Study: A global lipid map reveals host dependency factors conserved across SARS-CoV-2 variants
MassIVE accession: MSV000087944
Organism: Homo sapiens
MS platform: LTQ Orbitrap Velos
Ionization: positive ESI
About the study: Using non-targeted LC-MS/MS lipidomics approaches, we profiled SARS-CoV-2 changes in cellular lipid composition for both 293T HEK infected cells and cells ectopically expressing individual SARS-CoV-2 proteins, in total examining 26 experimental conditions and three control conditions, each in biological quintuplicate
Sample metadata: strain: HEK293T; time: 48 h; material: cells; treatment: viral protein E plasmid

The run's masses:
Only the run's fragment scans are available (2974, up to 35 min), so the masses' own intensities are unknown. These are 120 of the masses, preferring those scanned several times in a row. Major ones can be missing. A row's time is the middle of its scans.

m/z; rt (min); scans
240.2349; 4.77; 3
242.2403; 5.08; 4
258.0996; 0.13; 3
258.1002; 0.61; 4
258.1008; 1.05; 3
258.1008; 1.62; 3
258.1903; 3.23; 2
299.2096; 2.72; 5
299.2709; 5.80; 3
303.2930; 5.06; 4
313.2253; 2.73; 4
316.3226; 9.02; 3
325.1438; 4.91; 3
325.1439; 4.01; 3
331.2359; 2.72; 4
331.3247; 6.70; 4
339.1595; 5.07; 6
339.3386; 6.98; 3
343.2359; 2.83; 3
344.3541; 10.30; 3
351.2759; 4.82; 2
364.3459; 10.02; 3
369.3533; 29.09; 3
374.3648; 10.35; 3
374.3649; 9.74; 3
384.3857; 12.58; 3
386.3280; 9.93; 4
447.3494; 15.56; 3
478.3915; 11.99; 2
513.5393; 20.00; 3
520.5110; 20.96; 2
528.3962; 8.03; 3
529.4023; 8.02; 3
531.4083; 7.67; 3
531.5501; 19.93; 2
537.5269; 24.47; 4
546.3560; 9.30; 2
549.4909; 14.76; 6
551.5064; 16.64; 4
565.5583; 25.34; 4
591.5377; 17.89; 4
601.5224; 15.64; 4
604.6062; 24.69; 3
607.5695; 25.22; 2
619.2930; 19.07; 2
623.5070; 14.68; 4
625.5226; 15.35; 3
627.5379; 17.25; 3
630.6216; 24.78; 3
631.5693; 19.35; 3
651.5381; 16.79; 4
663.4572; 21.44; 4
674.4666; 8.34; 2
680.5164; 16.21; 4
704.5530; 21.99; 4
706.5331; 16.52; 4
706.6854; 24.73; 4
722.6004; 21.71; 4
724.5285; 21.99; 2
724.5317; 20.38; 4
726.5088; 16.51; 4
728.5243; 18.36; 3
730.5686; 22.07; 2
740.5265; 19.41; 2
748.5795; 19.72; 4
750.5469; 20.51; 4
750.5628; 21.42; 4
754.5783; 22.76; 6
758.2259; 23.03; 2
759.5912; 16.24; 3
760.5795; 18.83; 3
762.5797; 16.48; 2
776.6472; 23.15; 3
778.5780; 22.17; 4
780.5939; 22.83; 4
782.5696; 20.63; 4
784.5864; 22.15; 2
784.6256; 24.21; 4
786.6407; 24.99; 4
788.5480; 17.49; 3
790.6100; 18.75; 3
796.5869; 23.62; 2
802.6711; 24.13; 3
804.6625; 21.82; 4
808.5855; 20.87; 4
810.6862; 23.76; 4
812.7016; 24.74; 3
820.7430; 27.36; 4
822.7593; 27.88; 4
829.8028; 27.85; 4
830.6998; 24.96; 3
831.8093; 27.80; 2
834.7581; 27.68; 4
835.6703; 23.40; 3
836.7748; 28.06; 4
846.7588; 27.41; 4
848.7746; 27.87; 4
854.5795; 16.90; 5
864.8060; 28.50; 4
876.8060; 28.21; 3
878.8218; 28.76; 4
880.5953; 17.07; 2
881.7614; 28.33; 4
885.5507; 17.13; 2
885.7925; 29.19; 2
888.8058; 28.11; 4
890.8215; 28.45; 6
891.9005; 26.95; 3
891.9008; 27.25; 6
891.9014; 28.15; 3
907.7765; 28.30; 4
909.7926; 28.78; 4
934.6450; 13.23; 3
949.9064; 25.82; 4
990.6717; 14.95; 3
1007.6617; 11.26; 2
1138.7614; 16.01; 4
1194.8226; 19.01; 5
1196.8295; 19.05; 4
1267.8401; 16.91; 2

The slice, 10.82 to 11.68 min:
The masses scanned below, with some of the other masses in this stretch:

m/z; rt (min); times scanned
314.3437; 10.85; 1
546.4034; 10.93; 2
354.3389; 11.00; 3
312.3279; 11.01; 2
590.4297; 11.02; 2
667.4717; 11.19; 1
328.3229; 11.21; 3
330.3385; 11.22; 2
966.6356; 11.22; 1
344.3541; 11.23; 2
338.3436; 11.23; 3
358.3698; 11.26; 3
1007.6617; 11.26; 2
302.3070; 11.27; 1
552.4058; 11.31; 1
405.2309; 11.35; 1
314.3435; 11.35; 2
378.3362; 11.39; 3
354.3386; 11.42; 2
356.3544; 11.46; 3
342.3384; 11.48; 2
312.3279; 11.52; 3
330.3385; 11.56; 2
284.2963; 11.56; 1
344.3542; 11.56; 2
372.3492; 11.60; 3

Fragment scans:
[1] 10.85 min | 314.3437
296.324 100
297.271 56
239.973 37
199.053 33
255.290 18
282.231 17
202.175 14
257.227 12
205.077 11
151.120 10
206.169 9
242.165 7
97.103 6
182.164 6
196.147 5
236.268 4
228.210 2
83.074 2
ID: Ion formula probably C20H44NO+. A better scan would help confirm this. Some main peaks are unassigned, so the spectrum may be mixed.

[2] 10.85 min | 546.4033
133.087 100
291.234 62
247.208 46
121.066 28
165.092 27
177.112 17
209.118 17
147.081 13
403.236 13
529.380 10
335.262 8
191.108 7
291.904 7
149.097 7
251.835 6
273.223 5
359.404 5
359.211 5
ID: Fragments: 291.234 C19H31O2+, 247.208 C17H27O+, 165.092 C10H13O2+, 121.066 C8H9O+. [M+NH4]+ of C29H52O8; a weak lead is CCCCCCCCCc1ccc(OCCOCCOCCOCCOCCOCCOCCO)cc1 or something close to it. (p = 0.51).
Chance of each structure for C29H52O8 [M+NH4]+: CCCCCCCCCc1ccc(OCCOCCOCCOCCOCCOCCOCCO)cc1 (0.21) | CCCCCCC(C)(C)c1ccc(OCCOCCOCCOCCOCCOCCOCCO)cc1 (0.17) | other (0.62)

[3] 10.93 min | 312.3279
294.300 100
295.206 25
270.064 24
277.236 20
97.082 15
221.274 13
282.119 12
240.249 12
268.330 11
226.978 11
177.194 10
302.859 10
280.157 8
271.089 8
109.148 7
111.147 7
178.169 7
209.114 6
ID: Composition C20H42NO+; not identified further. A better scan would help confirm this. Some main peaks are unassigned, so the spectrum may be mixed.

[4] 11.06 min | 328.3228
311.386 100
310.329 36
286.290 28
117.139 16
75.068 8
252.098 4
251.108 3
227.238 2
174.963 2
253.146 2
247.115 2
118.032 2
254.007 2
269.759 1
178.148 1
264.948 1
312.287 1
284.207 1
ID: Composition C20H42NO2+; not identified further. Some main peaks are unassigned, so the spectrum may be mixed.

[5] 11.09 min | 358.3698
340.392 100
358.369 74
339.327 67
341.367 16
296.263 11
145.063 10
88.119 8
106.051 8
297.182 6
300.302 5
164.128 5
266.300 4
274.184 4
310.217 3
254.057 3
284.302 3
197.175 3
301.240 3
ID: Ion formula probably C22H48NO2+.

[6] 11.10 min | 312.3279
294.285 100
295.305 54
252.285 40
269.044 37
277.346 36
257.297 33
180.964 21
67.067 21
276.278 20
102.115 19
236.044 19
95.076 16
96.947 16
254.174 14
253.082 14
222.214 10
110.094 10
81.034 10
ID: Composition C20H42NO+; not identified further. A better scan would help confirm this. Some main peaks are unassigned, so the spectrum may be mixed.

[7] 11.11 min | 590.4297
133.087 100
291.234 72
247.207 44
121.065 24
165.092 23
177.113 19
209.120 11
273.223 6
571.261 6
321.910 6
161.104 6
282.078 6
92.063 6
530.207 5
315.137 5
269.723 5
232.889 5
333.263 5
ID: [M+NH4]+ of C31H56O9; a weak lead is CCCCCCCCCc1ccc(OCCOCCOCCOCCOCCOCCOCCOCCO)cc1 or something close to it. (p = 0.52).
Chance of each structure for C31H56O9 [M+NH4]+: CCCCCCCCCc1ccc(OCCOCCOCCOCCOCCOCCOCCOCCO)cc1 (0.33) | CCC(C)CCC(CC)c1ccc(OCCOCCOCCOCCOCCOCCOCCOCCO)cc1 (0.04) | CCCCCCC(C)(C)c1ccc(OCCOCCOCCOCCOCCOCCOCCOCCO)cc1 (0.04) | CCCCC(CCCC)c1ccc(OCCOCCOCCOCCOCCOCCOCCOCCO)cc1 (0.03) | other (0.56)

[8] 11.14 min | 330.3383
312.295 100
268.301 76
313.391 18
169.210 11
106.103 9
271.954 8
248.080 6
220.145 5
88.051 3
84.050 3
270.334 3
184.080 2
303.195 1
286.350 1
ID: Composition C20H44NO2+; not identified further. Some main peaks are unassigned, so the spectrum may be mixed.

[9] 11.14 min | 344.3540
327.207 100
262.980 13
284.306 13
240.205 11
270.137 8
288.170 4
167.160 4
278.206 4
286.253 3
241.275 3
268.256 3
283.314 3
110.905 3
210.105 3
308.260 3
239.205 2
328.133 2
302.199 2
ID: Ion formula probably C21H46NO2+. Some main peaks are unassigned, so the spectrum may be mixed.

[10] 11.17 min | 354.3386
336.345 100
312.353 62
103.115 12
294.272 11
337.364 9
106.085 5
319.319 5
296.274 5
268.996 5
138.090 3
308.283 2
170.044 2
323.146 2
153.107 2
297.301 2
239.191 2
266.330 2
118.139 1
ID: Ion formula probably C22H44NO2+. Some main peaks are unassigned, so the spectrum may be mixed.

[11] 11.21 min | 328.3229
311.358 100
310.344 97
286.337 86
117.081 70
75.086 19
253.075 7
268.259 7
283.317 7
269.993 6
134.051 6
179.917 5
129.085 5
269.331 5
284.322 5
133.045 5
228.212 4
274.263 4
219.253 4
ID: Ion formula probably C20H42NO2+. Some main peaks are unassigned, so the spectrum may be mixed.

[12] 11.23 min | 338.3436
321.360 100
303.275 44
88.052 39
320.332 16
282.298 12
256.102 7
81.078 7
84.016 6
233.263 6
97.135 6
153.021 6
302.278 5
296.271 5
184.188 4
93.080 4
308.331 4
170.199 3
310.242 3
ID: Mass differences fit H2O to 320.332. Ion formula probably C22H44NO+. This ion alone may not settle the call. Some main peaks are unassigned, so the spectrum may be mixed.

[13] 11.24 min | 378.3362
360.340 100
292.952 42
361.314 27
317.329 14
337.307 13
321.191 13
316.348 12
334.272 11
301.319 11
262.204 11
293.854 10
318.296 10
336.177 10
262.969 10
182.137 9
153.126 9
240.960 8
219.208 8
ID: Composition C22H45NNaO2+; not identified further. This ion alone may not settle the call. Some main peaks are unassigned, so the spectrum may be mixed.

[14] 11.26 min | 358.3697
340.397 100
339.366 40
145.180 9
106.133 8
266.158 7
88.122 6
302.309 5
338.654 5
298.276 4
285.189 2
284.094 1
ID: Ion formula probably C22H48NO2+.

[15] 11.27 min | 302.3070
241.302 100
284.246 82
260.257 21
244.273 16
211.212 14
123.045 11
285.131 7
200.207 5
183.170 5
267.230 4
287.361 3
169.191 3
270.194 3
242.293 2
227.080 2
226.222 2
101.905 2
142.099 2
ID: Ion formula probably C18H40NO2+. Some main peaks are unassigned, so the spectrum may be mixed.

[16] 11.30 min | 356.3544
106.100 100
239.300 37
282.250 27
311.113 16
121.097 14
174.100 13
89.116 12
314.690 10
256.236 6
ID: Ion formula probably C22H46NO2+. Some main peaks are unassigned, so the spectrum may be mixed.

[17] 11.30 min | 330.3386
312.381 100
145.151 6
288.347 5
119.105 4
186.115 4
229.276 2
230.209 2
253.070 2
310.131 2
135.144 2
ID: Ion formula probably C20H44NO2+. Some main peaks are unassigned, so the spectrum may be mixed.

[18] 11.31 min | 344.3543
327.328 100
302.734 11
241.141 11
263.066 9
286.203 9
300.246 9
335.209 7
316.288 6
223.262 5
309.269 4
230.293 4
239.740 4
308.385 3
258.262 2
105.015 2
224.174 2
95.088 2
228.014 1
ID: Composition C21H46NO2+; not identified further. (p = 0.95).
Chance of each structure for C21H42O2 [M+NH4]+: Heneicosanoic acid, CCCCCCCCCCCCCCCCCCCCC(=O)O (0.39) | Ethyl nonadecanoate, CCCCCCCCCCCCCCCCCCC(=O)OCC (0.09) | 4-ethyl-4-methyl-2-pentadecyl-1,3-dioxolane, CCCCCCCCCCCCCCCC1OCC(C)(CC)O1 (0.04) | other (0.48)

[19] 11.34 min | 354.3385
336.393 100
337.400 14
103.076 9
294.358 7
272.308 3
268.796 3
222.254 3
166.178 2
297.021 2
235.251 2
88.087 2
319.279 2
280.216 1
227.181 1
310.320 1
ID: Ion formula probably C22H44NO2+. A better scan would help confirm this. Some main peaks are unassigned, so the spectrum may be mixed.

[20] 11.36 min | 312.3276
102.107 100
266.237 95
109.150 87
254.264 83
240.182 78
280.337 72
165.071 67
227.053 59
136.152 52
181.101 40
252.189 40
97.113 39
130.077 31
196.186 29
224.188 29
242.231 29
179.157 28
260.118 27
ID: Composition C20H42NO+; not identified further. A better scan would help confirm this. Some main peaks are unassigned, so the spectrum may be mixed.

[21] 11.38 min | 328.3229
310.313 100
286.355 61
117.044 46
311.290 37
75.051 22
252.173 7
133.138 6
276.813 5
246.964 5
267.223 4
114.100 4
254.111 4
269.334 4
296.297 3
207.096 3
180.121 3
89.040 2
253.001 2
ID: Mass differences fit H2O to 310.313. Composition C20H42NO2+; not identified further. Some main peaks are unassigned, so the spectrum may be mixed.

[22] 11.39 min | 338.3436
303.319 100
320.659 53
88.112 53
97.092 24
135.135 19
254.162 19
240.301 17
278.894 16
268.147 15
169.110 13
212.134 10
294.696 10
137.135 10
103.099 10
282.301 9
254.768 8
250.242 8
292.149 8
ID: Ion formula probably C22H44NO+. A better scan would help confirm this. Some main peaks are unassigned, so the spectrum may be mixed.

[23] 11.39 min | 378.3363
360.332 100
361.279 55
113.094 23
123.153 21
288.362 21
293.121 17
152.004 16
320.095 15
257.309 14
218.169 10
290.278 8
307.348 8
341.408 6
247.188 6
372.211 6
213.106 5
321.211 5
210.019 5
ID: Composition C22H45NNaO2+; not identified further. This ion alone may not settle the call. Some main peaks are unassigned, so the spectrum may be mixed.

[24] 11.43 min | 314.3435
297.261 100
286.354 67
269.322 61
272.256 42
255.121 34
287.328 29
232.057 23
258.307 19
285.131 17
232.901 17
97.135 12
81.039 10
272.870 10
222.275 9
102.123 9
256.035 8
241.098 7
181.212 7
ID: Mass differences fit CH3NO to 269.322. Ion formula probably C20H44NO+. A better scan would help confirm this. Some main peaks are unassigned, so the spectrum may be mixed.

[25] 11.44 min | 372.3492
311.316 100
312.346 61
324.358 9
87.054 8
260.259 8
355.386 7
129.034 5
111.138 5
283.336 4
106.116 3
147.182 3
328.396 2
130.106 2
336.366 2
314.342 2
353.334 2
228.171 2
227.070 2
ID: Ion formula probably C22H46NO3+.

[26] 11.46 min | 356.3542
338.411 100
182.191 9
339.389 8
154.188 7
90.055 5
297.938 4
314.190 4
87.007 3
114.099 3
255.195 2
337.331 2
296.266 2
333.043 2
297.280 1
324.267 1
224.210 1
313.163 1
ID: Composition C22H46NO2+; not identified further.

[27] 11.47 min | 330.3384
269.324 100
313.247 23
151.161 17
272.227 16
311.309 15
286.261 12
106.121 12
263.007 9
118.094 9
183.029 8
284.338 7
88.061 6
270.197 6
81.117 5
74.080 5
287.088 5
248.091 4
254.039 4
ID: Ion formula probably C20H44NO2+. Some main peaks are unassigned, so the spectrum may be mixed.

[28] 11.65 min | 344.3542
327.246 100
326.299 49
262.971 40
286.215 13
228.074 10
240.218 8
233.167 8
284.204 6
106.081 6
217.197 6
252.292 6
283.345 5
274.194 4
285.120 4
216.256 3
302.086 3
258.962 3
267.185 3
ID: Ion formula probably C21H46NO2+. Some main peaks are unassigned, so the spectrum may be mixed.

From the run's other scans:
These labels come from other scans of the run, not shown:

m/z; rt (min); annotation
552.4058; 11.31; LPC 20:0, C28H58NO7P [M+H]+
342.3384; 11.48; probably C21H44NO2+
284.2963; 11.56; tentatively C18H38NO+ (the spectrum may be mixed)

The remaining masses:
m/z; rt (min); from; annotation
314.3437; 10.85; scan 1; tentatively C20H44NO+ (the spectrum may be mixed)
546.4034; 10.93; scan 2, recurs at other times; tentatively CCCCCCCCCc1ccc(OCCOCCOCCOCCOCCOCCOCCO)cc1 or an isomer, C29H52O8 [M+NH4]+, usually a lab contaminant (perhaps background, or a peak's tail)
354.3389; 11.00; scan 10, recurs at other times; tentatively C22H44NO2+ (the spectrum may be mixed) (perhaps background, or a peak's tail)
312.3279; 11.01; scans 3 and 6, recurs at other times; probably C20H42NO+ (the spectrum may be mixed) (perhaps background, or a peak's tail)
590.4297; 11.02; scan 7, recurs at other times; tentatively CCCCCCCCCc1ccc(OCCOCCOCCOCCOCCOCCOCCOCCO)cc1 or an isomer, C31H56O9 [M+NH4]+, usually a lab contaminant (perhaps background, or a peak's tail)
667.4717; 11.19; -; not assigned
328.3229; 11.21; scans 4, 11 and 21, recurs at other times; probably C20H42NO2+ (the spectrum may be mixed) (perhaps background, or a peak's tail)
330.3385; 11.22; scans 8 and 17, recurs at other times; probably C20H44NO2+ (the spectrum may be mixed) (perhaps background, or a peak's tail)
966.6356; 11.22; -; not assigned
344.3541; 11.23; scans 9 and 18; tentatively C21H46NO2+ (the spectrum may be mixed)
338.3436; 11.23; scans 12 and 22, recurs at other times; tentatively C22H44NO+ (the spectrum may be mixed) (perhaps background, or a peak's tail)
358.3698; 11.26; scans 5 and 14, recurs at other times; tentatively C22H48NO2+ (perhaps background, or a peak's tail)
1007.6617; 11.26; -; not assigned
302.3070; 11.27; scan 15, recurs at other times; tentatively C18H40NO2+ (the spectrum may be mixed) (perhaps background, or a peak's tail)
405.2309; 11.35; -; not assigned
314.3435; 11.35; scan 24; tentatively C20H44NO+ (the spectrum may be mixed)
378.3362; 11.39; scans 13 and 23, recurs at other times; probably C22H45NNaO2+ (the spectrum may be mixed) (perhaps background, or a peak's tail)
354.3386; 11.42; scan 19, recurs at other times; tentatively C22H44NO2+ (the spectrum may be mixed) (perhaps background, or a peak's tail)
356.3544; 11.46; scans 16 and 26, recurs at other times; tentatively C22H46NO2+ (the spectrum may be mixed) (perhaps background, or a peak's tail)
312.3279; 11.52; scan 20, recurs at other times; probably C20H42NO+ (the spectrum may be mixed) (perhaps background, or a peak's tail)
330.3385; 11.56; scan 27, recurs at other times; tentatively C20H44NO2+ (the spectrum may be mixed) (perhaps background, or a peak's tail)
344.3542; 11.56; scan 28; tentatively C21H46NO2+ (the spectrum may be mixed)
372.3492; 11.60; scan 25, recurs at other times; tentatively C22H46NO3+ (perhaps background, or a peak's tail)